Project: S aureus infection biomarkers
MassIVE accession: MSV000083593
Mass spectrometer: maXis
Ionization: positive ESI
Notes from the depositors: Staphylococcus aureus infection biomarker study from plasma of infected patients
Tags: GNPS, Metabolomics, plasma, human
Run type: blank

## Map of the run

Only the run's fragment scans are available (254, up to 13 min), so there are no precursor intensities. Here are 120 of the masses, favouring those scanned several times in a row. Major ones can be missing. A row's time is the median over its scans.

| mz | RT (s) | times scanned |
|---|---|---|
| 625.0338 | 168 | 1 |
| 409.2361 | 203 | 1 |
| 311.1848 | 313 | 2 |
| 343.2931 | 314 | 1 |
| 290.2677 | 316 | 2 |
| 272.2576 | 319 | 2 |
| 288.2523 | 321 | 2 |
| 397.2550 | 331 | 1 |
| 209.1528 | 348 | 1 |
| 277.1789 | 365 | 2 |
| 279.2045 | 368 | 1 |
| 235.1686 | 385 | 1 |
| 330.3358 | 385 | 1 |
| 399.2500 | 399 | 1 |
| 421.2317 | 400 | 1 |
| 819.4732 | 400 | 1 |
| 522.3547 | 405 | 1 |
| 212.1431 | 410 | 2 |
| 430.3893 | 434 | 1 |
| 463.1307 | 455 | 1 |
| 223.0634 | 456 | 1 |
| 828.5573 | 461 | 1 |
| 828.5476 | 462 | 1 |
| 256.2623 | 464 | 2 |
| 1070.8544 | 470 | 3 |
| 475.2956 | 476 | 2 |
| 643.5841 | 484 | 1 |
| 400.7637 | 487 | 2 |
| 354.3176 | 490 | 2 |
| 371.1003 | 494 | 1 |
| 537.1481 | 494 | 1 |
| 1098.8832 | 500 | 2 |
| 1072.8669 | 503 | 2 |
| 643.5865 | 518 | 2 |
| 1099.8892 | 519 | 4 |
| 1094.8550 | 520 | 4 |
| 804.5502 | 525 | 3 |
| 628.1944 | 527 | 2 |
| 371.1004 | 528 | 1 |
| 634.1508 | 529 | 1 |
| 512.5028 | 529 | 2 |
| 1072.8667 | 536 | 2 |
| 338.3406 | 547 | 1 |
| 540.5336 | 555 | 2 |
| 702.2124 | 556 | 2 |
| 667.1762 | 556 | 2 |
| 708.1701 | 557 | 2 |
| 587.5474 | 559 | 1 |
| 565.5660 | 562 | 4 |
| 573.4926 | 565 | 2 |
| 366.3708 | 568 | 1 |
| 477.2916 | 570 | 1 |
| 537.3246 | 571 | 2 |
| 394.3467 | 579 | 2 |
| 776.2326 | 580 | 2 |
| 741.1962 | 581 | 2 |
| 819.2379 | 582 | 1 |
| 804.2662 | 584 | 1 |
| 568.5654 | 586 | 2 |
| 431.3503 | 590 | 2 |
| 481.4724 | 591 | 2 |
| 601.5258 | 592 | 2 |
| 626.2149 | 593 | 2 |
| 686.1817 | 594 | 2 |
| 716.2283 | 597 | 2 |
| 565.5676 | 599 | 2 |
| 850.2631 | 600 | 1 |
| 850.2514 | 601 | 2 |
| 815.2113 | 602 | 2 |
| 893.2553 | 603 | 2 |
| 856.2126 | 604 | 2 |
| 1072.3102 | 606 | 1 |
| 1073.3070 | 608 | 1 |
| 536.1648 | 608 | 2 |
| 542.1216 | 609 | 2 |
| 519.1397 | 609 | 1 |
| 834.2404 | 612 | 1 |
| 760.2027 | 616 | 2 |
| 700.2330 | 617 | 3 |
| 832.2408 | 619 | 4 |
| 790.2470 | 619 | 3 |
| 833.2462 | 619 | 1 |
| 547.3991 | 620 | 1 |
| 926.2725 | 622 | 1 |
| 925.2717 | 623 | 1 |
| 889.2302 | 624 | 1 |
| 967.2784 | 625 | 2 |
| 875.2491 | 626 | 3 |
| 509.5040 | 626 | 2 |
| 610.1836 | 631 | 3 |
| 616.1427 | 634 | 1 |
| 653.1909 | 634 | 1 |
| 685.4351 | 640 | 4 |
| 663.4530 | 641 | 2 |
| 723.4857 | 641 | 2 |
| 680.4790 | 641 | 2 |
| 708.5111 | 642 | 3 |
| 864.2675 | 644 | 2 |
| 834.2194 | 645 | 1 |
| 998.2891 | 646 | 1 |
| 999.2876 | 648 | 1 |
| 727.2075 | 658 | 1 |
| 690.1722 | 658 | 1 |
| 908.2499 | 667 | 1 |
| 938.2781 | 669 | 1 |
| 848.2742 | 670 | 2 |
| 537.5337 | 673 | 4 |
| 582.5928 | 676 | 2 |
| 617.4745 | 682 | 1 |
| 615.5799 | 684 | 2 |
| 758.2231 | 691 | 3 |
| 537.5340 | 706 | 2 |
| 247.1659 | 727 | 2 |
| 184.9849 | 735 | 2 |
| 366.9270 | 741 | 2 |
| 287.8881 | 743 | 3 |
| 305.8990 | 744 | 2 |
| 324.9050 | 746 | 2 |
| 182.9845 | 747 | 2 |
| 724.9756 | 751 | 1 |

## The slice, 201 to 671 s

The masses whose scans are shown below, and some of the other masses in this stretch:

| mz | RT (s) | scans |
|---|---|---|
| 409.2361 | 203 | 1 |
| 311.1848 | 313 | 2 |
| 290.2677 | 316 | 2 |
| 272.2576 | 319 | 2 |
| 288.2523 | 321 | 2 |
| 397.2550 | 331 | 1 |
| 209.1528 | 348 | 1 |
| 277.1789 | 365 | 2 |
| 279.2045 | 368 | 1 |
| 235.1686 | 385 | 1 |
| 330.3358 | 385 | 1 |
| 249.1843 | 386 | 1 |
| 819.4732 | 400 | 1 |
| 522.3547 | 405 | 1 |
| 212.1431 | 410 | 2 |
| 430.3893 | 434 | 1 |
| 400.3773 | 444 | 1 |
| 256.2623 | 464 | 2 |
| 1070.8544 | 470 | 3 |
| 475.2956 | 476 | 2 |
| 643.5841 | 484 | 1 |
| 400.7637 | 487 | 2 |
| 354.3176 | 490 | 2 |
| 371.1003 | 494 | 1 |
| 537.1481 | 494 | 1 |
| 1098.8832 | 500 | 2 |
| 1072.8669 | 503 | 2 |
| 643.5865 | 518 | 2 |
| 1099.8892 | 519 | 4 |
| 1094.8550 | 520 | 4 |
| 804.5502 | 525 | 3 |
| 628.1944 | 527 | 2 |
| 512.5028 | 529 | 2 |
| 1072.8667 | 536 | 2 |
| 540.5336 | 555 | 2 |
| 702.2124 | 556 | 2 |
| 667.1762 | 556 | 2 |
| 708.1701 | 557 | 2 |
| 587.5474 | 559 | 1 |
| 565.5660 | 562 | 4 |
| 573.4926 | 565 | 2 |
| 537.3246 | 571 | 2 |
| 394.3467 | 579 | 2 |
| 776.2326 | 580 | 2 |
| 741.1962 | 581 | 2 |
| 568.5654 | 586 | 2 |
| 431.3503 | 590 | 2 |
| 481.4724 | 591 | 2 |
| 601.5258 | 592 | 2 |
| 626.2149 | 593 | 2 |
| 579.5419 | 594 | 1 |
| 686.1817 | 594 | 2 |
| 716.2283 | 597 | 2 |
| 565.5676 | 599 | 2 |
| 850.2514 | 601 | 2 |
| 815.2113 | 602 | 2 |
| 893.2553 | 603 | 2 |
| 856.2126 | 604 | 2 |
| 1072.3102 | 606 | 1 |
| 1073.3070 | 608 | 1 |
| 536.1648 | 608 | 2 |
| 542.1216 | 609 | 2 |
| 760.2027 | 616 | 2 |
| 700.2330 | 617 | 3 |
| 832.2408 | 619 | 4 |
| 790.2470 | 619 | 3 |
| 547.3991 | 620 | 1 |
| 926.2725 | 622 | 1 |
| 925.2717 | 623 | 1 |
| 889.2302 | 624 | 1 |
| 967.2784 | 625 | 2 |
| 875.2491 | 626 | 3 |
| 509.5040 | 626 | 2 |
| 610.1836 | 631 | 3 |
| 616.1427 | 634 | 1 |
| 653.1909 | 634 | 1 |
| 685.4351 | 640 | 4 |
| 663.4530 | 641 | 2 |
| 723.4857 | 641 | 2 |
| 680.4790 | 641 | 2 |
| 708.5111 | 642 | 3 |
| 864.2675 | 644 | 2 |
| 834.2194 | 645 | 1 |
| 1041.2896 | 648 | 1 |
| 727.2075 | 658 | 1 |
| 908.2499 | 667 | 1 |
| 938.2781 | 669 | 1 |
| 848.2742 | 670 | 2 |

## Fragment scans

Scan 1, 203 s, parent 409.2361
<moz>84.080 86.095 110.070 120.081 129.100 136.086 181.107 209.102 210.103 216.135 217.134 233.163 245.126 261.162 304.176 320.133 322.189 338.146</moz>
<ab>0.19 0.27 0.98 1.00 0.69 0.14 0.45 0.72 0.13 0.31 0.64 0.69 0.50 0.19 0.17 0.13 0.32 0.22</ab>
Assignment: By mass alone: 120.081 C8H10N+, 86.095 C5H12N+, 84.080 C5H10N+.

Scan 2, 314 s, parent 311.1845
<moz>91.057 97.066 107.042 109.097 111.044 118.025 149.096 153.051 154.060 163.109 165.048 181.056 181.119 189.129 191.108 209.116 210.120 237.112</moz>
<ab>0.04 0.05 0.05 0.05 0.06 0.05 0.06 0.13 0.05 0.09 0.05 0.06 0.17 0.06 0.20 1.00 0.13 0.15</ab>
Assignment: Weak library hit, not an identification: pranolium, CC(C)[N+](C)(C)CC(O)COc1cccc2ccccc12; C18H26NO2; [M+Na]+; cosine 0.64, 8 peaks.

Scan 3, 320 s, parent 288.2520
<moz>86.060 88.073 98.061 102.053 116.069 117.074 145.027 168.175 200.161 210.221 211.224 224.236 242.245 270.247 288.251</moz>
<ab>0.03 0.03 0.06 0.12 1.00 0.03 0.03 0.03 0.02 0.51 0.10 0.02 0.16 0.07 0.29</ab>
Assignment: [M+H]+ of C16H33NO3; a weak lead is 2-(dodecylamino)-3-hydroxybutanoic acid, CCCCCCCCCCCCNC(C(=O)O)C(C)O or something close to it.
Peaks: 288.251 = C16H34NO3+ (precursor) | 242.245 = C15H32NO+ | 210.221 = C14H28N+ | 116.069 = C5H10NO2+ | 102.053 = C4H8NO2+ | 98.061 = C5H8NO+

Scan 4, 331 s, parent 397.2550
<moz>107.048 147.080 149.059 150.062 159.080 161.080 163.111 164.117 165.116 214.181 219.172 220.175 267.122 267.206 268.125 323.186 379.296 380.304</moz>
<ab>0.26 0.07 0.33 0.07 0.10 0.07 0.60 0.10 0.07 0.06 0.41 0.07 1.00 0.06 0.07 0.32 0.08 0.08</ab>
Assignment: [M+H]+ of C22H36O6; best candidate, uncertain: CC(C)(C)c1cc(CCC(=O)OCC(CO)(CO)CO)cc(C(C)(C)C)c1O.
Peaks: 323.186 = C18H27O5+ | 267.122 = C14H19O5+ | 219.172 = C15H23O+ | 163.111 = C11H15O+ | 161.080 = C7H13O4+ | 159.080 = C11H11O+ | 149.059 = C9H9O2+ | 147.080 = C10H11O+ | 107.048 = C7H7O+
Candidates for C22H36O6 [M+H]+, with the chance of each: CC(C)(C)c1cc(CCC(=O)OCC(CO)(CO)CO)cc(C(C)(C)C)c1O 0.67 | CC(C)(C)c1cc(CCC(=O)C(O)C(CO)(CO)CO)cc(C(C)(C)C)c1O 0.03 | none of these 0.30

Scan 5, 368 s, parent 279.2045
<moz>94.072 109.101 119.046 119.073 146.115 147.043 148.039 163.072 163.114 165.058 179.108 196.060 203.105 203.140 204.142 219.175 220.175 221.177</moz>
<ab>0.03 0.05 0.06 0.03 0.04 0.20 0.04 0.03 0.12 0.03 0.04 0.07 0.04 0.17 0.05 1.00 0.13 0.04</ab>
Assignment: Ranked ion formulas (unconfirmed): C16H27N2O2+ 0.27.

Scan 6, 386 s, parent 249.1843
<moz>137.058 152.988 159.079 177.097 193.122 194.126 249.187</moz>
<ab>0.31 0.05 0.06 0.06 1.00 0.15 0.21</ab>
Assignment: Likely 3',5'-Bis(tert-butyl)-4'-hydroxyacetophenone, CC(=O)c1cc(C(C)(C)C)c(O)c(C(C)(C)C)c1 (C16H24O2, [M+H]+).
Peaks: 249.187 = C16H25O2+ (precursor) | 193.122 = C12H17O2+ from *c1cc(C(C)=O)cc(C(C)(C)C)c1O | 137.058 = C8H9O2+
Candidates for C16H24O2 [M+H]+, with the chance of each: 3',5'-Bis(tert-butyl)-4'-hydroxyacetophenone, CC(=O)c1cc(C(C)(C)C)c(O)c(C(C)(C)C)c1 0.86 | 1-(3,5-dibutyl-4-hydroxyphenyl)ethanone, CCCCc1cc(C(C)=O)cc(CCCC)c1O 0.04 | none of these 0.10

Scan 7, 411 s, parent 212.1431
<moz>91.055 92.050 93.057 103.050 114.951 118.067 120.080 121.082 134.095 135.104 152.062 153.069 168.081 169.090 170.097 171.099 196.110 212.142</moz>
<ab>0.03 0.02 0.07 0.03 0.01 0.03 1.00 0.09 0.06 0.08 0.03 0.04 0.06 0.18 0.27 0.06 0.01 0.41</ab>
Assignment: [M+H]+ of C15H17N; best candidate, uncertain: N-phenyl-4-propan-2-ylaniline, CC(C)c1ccc(Nc2ccccc2)cc1. Class: Benzene and substituted derivatives.
Peaks: 212.142 = C15H18N+ (precursor) | 170.097 = C12H12N+ | 168.081 = C12H10N+ | 153.069 = C12H9+ | 134.095 = C9H12N+ | 120.080 = C8H10N+
Candidates for C15H17N [M+H]+, with the chance of each: N-phenyl-4-propan-2-ylaniline, CC(C)c1ccc(Nc2ccccc2)cc1 0.67 | none of these 0.33

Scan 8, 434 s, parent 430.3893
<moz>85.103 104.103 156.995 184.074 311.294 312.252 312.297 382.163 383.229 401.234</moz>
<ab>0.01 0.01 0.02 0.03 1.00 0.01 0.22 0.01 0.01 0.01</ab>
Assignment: [M]+ of C25H52NO4; a weak lead is bis(2-hydroxyethyl)-methyl-(2-octadecanoyloxyethyl)azanium, CCCCCCCCCCCCCCCCCC(=O)OCC[N+](C)(CCO)CCO or something close to it.
Peaks: 311.294 = C20H39O2+

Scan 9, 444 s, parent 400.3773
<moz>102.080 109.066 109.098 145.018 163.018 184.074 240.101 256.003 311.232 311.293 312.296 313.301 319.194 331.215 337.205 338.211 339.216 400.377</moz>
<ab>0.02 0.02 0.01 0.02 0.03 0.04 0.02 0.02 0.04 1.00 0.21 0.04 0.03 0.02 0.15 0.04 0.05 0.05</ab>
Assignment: Ion formula C24H50NO3+; adduct and structure open. A better scan would help confirm this.
Peaks: 400.377 = C24H50NO3+ (precursor) | 311.293 = C20H39O2+

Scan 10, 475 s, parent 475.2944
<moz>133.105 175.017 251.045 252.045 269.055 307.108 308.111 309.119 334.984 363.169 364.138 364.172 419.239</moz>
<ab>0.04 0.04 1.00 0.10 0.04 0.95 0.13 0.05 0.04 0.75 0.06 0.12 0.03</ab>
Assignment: [M+H]+ of C28H43O4P; best candidate, uncertain: bis(2,4-ditert-butylphenyl) hydrogen phosphate, CC(C)(C)c1ccc(OP(=O)(O)Oc2ccc(C(C)(C)C)cc2C(C)(C)C)c(C(C)(C)C)c1.
Peaks: 363.169 = C20H28O4P+ | 307.108 = C16H20O4P+ | 251.045 = C12H12O4P+
Candidates for C28H43O4P [M+H]+, with the chance of each: bis(2,4-ditert-butylphenyl) hydrogen phosphate, CC(C)(C)c1ccc(OP(=O)(O)Oc2ccc(C(C)(C)C)cc2C(C)(C)C)c(C(C)(C)C)c1 0.57 | none of these 0.43

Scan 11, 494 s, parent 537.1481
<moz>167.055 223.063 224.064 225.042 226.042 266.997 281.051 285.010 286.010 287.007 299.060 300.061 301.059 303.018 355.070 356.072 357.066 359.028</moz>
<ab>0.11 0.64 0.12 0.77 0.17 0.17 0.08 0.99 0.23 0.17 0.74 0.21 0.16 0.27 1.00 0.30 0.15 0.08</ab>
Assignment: Likely siloxane background ion.

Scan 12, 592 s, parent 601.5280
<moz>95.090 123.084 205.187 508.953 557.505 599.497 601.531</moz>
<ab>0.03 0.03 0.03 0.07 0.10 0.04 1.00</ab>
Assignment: Ion formula probably C36H70N2NaO3+. This ion alone may not settle the call.

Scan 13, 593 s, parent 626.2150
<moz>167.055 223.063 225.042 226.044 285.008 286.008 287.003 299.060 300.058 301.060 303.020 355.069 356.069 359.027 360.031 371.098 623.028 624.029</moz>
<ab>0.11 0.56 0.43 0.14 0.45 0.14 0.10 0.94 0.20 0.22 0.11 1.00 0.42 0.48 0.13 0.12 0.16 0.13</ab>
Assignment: Likely siloxane background ion.

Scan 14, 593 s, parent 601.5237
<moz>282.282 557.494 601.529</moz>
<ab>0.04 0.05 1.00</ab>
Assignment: Likely formula C36H70N2O3 ([M+Na]+, ion C36H70N2NaO3+). This ion alone may not settle the call.
Peaks: 601.529 = C36H70N2NaO3+ (precursor) | 557.494 = C35H66NaO3+

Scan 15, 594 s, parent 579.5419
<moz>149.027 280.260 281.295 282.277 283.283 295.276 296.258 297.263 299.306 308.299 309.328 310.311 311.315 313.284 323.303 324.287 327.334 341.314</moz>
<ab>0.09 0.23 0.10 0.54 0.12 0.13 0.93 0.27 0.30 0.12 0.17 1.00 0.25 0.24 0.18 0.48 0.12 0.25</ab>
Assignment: Elutes with scan 14, and together they fit one molecule, C36H70N2O3, as [M+Na]+ there and [M+H]+ here. That would make the ion C36H71N2O3+.
Peaks: 341.314 = C20H41N2O2+ | 327.334 = C20H43N2O+ | 324.287 = C20H38NO2+ | 323.303 = C20H39N2O+ | 313.284 = C18H37N2O2+ | 310.311 = C20H40NO+ | 309.328 = C20H41N2+ | 299.306 = C18H39N2O+ | 296.258 = C18H34NO2+ | 295.276 = C18H35N2O+ | 282.277 = C18H36NO+ | 281.295 = C18H37N2+ | 280.260 = C18H34NO+
Candidates for C36H70N2O3 [M+H]+, with the chance of each: CCCCCCCCCCCCCCCC(=O)NCCN(C(C)=O)C(=O)CCCCCCCCCCCCCCC (in silico) 0.13 | CCCCCCCCCCCCCCCC(=O)N(CCNC(C)=O)C(=O)CCCCCCCCCCCCCCC (in silico) 0.03 | none of these 0.84

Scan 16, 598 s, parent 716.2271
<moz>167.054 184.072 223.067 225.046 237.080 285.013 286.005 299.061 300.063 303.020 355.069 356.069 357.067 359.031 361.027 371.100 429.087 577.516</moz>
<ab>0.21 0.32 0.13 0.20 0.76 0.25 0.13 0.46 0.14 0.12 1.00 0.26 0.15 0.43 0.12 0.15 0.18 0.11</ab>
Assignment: Likely siloxane background ion.

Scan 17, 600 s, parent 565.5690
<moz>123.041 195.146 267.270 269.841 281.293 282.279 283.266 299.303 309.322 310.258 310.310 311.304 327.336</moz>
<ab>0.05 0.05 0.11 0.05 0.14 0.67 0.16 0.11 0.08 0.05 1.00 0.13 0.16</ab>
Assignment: [M+H]+ of C36H72N2O2; probably N-[2-(hexadecanoylamino)ethyl]octadecanamide, CCCCCCCCCCCCCCCCCC(=O)NCCNC(=O)CCCCCCCCCCCCCCC or a near isomer.
Peaks: 327.336 = C20H43N2O+ | 311.304 = C19H39N2O+ | 310.310 = C20H40NO+ | 299.303 = C18H39N2O+ | 282.279 = C18H36NO+ | 281.293 = C18H37N2+ | 267.270 = C18H35O+

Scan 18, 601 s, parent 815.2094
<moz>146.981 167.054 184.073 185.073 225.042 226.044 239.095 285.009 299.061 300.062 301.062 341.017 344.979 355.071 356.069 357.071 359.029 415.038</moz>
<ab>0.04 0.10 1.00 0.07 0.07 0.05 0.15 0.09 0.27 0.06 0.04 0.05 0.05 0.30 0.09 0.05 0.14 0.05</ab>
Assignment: Likely siloxane background ion. A better scan would help confirm this.

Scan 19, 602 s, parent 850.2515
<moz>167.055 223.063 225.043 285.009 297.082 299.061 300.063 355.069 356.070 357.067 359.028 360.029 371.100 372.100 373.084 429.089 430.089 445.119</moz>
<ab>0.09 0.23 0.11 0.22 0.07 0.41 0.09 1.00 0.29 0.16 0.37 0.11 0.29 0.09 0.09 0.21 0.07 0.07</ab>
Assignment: Likely siloxane background ion.

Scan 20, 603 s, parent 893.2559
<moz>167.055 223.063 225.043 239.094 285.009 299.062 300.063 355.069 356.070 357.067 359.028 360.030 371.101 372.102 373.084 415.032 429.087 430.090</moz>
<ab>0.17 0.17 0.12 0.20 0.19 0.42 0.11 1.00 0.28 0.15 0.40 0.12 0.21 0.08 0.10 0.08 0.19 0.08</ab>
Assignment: Likely siloxane background ion.

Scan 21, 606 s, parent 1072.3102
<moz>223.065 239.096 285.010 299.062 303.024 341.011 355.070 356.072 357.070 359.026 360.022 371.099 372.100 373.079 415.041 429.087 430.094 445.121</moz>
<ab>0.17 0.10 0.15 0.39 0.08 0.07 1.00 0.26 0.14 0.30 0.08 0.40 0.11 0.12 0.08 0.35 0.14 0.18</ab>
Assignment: Likely siloxane background ion.

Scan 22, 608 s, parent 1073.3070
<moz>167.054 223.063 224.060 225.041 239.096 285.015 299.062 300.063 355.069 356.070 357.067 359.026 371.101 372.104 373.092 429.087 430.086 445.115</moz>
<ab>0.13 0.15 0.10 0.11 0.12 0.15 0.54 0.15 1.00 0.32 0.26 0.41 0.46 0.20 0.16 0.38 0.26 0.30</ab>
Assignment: Likely siloxane background ion.

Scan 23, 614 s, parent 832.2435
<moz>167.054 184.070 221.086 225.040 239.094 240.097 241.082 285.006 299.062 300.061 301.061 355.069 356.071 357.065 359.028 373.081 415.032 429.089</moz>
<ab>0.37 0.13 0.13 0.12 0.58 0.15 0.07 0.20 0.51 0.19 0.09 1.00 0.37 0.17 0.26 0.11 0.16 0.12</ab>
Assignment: Likely siloxane background ion.

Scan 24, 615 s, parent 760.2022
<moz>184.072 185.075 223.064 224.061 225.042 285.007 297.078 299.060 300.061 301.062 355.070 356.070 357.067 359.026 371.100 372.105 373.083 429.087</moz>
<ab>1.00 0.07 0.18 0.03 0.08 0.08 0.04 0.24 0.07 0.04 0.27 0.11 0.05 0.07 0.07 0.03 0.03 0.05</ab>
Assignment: Likely siloxane background ion.

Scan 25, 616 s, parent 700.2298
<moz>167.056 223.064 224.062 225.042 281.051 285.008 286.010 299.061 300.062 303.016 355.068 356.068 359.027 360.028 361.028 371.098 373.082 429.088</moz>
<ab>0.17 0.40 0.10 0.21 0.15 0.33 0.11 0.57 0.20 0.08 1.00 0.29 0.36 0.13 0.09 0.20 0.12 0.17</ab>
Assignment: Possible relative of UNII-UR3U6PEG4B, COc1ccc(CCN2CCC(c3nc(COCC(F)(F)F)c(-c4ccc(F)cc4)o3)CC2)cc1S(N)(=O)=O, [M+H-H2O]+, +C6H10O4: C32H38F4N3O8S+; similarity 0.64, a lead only.

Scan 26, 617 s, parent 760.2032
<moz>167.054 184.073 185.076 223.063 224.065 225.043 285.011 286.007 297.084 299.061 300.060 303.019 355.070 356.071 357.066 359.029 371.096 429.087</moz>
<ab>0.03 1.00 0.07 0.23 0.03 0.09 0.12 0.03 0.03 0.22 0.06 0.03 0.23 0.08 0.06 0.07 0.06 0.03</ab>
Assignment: Likely siloxane background ion.

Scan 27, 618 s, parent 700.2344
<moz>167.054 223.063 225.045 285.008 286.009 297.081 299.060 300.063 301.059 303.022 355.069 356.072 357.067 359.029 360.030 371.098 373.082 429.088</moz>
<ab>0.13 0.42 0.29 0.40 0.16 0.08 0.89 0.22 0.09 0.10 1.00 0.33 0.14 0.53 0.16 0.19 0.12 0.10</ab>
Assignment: Likely siloxane background ion.

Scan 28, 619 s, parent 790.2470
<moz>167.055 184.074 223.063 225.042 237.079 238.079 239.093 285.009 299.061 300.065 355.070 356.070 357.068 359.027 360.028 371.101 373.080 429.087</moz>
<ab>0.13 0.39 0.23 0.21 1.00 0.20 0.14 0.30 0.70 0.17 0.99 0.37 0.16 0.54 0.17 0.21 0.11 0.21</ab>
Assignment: Likely siloxane background ion.

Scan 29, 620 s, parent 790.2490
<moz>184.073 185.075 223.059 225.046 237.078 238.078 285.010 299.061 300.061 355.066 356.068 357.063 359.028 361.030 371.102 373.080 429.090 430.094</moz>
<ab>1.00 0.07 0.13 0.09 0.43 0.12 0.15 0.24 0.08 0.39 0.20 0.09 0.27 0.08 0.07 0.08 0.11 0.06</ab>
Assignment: Likely siloxane background ion.

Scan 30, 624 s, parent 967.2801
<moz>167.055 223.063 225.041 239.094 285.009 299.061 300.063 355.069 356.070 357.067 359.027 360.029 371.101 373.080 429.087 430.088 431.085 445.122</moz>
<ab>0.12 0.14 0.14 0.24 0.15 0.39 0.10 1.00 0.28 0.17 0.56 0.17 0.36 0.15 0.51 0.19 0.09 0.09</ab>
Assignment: Likely siloxane background ion.

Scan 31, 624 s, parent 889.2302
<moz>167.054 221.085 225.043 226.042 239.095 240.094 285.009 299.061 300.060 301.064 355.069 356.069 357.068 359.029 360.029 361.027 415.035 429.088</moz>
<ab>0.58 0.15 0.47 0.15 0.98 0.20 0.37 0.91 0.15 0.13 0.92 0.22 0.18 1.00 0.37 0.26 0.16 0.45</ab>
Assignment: Likely siloxane background ion.

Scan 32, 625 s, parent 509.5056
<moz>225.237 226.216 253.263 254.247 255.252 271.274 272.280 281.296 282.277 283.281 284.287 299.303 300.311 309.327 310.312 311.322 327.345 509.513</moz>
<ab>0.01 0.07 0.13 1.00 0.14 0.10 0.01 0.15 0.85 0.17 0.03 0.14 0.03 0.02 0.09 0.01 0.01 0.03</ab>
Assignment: [M+H]+ of C32H64N2O2; a weak lead is N-[2-(tetradecanoylamino)ethyl]hexadecanamide, CCCCCCCCCCCCCCCC(=O)NCCNC(=O)CCCCCCCCCCCCC or something close to it. Class: Fatty Acyls.
Peaks: 310.312 = C20H40NO+ | 299.303 = C18H39N2O+ | 282.277 = C18H36NO+ | 281.296 = C18H37N2+ | 271.274 = C16H35N2O+ | 254.247 = C16H32NO+ | 253.263 = C16H33N2+ | 226.216 = C14H28NO+

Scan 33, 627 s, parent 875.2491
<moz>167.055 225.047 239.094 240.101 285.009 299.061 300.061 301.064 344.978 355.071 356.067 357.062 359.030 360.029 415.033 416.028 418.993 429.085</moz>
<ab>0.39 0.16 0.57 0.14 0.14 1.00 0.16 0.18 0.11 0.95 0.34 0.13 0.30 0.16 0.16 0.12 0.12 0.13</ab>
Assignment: Likely siloxane background ion.

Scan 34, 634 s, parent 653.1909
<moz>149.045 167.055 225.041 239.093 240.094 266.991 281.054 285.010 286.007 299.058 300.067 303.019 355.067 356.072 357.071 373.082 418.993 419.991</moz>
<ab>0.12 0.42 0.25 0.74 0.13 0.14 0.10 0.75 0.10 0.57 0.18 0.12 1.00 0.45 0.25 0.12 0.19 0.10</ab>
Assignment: Likely siloxane background ion.

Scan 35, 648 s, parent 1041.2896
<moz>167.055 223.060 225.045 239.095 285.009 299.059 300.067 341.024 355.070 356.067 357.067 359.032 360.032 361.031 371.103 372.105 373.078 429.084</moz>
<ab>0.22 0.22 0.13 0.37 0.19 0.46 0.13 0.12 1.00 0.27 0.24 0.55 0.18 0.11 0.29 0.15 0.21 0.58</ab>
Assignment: Likely siloxane background ion.

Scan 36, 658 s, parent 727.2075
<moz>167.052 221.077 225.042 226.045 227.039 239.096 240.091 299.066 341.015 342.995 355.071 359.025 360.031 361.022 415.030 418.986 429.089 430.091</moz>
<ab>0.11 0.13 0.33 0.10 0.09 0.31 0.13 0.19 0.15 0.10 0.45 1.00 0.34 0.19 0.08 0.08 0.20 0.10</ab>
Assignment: Likely siloxane background ion.

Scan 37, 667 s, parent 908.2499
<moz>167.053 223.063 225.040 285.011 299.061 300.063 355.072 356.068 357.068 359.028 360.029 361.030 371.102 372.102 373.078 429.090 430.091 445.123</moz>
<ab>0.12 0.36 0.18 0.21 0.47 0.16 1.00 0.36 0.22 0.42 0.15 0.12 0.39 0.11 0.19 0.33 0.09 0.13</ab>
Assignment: Likely siloxane background ion.

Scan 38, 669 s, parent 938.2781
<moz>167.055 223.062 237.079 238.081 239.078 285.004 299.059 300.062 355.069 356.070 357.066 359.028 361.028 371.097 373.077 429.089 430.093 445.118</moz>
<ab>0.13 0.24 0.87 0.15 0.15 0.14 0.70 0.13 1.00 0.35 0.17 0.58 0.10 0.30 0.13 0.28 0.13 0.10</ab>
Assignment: Likely siloxane background ion.

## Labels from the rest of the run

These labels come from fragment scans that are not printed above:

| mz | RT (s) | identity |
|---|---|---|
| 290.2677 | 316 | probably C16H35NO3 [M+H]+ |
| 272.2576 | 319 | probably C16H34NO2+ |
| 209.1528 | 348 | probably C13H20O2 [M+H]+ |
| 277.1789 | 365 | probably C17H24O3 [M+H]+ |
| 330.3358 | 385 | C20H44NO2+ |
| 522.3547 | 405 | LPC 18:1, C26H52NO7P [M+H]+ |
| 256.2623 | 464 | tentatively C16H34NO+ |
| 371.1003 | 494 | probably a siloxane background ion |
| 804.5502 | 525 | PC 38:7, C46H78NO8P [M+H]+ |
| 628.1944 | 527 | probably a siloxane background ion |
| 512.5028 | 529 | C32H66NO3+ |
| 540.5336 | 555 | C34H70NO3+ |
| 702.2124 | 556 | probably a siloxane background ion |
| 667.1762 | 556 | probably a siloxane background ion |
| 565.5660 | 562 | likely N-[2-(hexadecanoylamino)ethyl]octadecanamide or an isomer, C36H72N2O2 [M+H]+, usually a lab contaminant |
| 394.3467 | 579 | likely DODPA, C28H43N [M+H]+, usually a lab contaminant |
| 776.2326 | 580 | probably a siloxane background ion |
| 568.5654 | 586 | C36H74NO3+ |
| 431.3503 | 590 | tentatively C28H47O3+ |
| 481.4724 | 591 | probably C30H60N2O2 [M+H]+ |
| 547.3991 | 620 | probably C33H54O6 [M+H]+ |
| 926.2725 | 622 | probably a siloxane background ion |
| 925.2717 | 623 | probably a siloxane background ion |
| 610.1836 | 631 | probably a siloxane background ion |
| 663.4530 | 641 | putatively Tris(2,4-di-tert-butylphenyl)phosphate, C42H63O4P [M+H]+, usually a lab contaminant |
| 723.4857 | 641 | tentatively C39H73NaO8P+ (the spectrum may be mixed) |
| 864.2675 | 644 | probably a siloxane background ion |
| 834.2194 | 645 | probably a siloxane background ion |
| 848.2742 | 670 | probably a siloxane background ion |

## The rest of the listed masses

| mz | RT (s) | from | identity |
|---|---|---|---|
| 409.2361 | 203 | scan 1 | not assigned |
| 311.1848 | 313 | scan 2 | not assigned |
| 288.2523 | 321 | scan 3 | tentatively 2-(dodecylamino)-3-hydroxybutanoic acid or an isomer, C16H33NO3 [M+H]+ |
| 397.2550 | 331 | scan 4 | tentatively CC(C)(C)c1cc(CCC(=O)OCC(CO)(CO)CO)cc(C(C)(C)C)c1O, C22H36O6 [M+H]+, usually a lab contaminant |
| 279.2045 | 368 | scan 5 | not assigned |
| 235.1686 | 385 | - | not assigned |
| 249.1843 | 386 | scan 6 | likely 3',5'-Bis(tert-butyl)-4'-hydroxyacetophenone, C16H24O2 [M+H]+, usually a lab contaminant |
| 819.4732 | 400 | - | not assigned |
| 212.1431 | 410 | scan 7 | tentatively N-phenyl-4-propan-2-ylaniline, C15H17N [M+H]+, usually a lab contaminant |
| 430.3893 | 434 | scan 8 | tentatively bis(2-hydroxyethyl)-methyl-(2-octadecanoyloxyethyl)azanium or an isomer, C25H52NO4 [M]+, usually a lab contaminant |
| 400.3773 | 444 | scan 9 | probably C24H50NO3+ |
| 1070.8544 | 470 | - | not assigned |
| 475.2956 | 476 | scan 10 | tentatively bis(2,4-ditert-butylphenyl) hydrogen phosphate, C28H43O4P [M+H]+, usually a lab contaminant |
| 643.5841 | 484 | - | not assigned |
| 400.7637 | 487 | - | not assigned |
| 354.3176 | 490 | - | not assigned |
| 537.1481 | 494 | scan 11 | probably a siloxane background ion |
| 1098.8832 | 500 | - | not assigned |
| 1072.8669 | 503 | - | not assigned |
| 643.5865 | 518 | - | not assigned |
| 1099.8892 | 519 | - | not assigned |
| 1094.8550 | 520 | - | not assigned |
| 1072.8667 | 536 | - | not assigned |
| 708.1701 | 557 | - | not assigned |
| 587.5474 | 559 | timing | probably [M+Na]+ of the molecule that gives 565.5660 (likely N-[2-(hexadecanoylamino)ethyl]octadecanamide or an isomer), usually a lab contaminant |
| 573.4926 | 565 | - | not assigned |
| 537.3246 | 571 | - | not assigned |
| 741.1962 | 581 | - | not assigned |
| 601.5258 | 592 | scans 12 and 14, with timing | probably [M+Na]+ of the molecule that gives 579.5419 (C36H70N2O3) |
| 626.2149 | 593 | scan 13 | probably a siloxane background ion |
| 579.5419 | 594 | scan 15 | probably C36H70N2O3 [M+H]+ |
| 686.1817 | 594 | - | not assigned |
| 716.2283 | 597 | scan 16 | probably a siloxane background ion |
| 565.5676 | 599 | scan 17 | likely N-[2-(hexadecanoylamino)ethyl]octadecanamide or an isomer, C36H72N2O2 [M+H]+, usually a lab contaminant |
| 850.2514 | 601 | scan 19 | probably a siloxane background ion |
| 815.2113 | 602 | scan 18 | probably a siloxane background ion |
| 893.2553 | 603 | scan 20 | probably a siloxane background ion |
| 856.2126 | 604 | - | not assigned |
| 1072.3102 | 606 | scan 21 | probably a siloxane background ion |
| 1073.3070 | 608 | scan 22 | probably a siloxane background ion |
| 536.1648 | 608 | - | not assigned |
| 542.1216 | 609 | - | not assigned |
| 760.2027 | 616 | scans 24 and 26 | probably a siloxane background ion |
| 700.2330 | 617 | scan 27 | probably a siloxane background ion |
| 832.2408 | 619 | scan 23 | probably a siloxane background ion |
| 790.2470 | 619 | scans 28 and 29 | probably a siloxane background ion |
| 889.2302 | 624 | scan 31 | probably a siloxane background ion |
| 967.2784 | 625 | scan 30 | probably a siloxane background ion |
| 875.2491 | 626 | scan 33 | probably a siloxane background ion |
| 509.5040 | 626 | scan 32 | tentatively N-[2-(tetradecanoylamino)ethyl]hexadecanamide or an isomer, C32H64N2O2 [M+H]+, usually a lab contaminant |
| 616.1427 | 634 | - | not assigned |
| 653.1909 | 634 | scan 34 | probably a siloxane background ion |
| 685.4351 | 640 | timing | probably [M+Na]+ of the molecule that gives 663.4530 (putatively Tris(2,4-di-tert-butylphenyl)phosphate), usually a lab contaminant |
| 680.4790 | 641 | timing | probably [M+NH4]+ of the molecule that gives 663.4530 (putatively Tris(2,4-di-tert-butylphenyl)phosphate), usually a lab contaminant |
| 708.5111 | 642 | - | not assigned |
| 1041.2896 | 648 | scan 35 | probably a siloxane background ion |
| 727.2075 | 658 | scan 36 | probably a siloxane background ion |
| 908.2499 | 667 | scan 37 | probably a siloxane background ion |
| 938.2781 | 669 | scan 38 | probably a siloxane background ion |

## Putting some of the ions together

- At 562 s, 2 masses probably come from one molecule, likely N-[2-(hexadecanoylamino)ethyl]octadecanamide or an isomer (C36H72N2O2), usually a lab contaminant: 565.5660 [M+H]+ and 587.5474 [M+Na]+.
- At 594 s, 2 masses probably come from one molecule, C36H70N2O3: 579.5419 [M+H]+ and 601.5258 [M+Na]+.
- At 641 s, 3 masses probably come from one molecule, putatively Tris(2,4-di-tert-butylphenyl)phosphate (C42H63O4P), usually a lab contaminant: 663.4530 [M+H]+, 685.4351 [M+Na]+ and 680.4790 [M+NH4]+.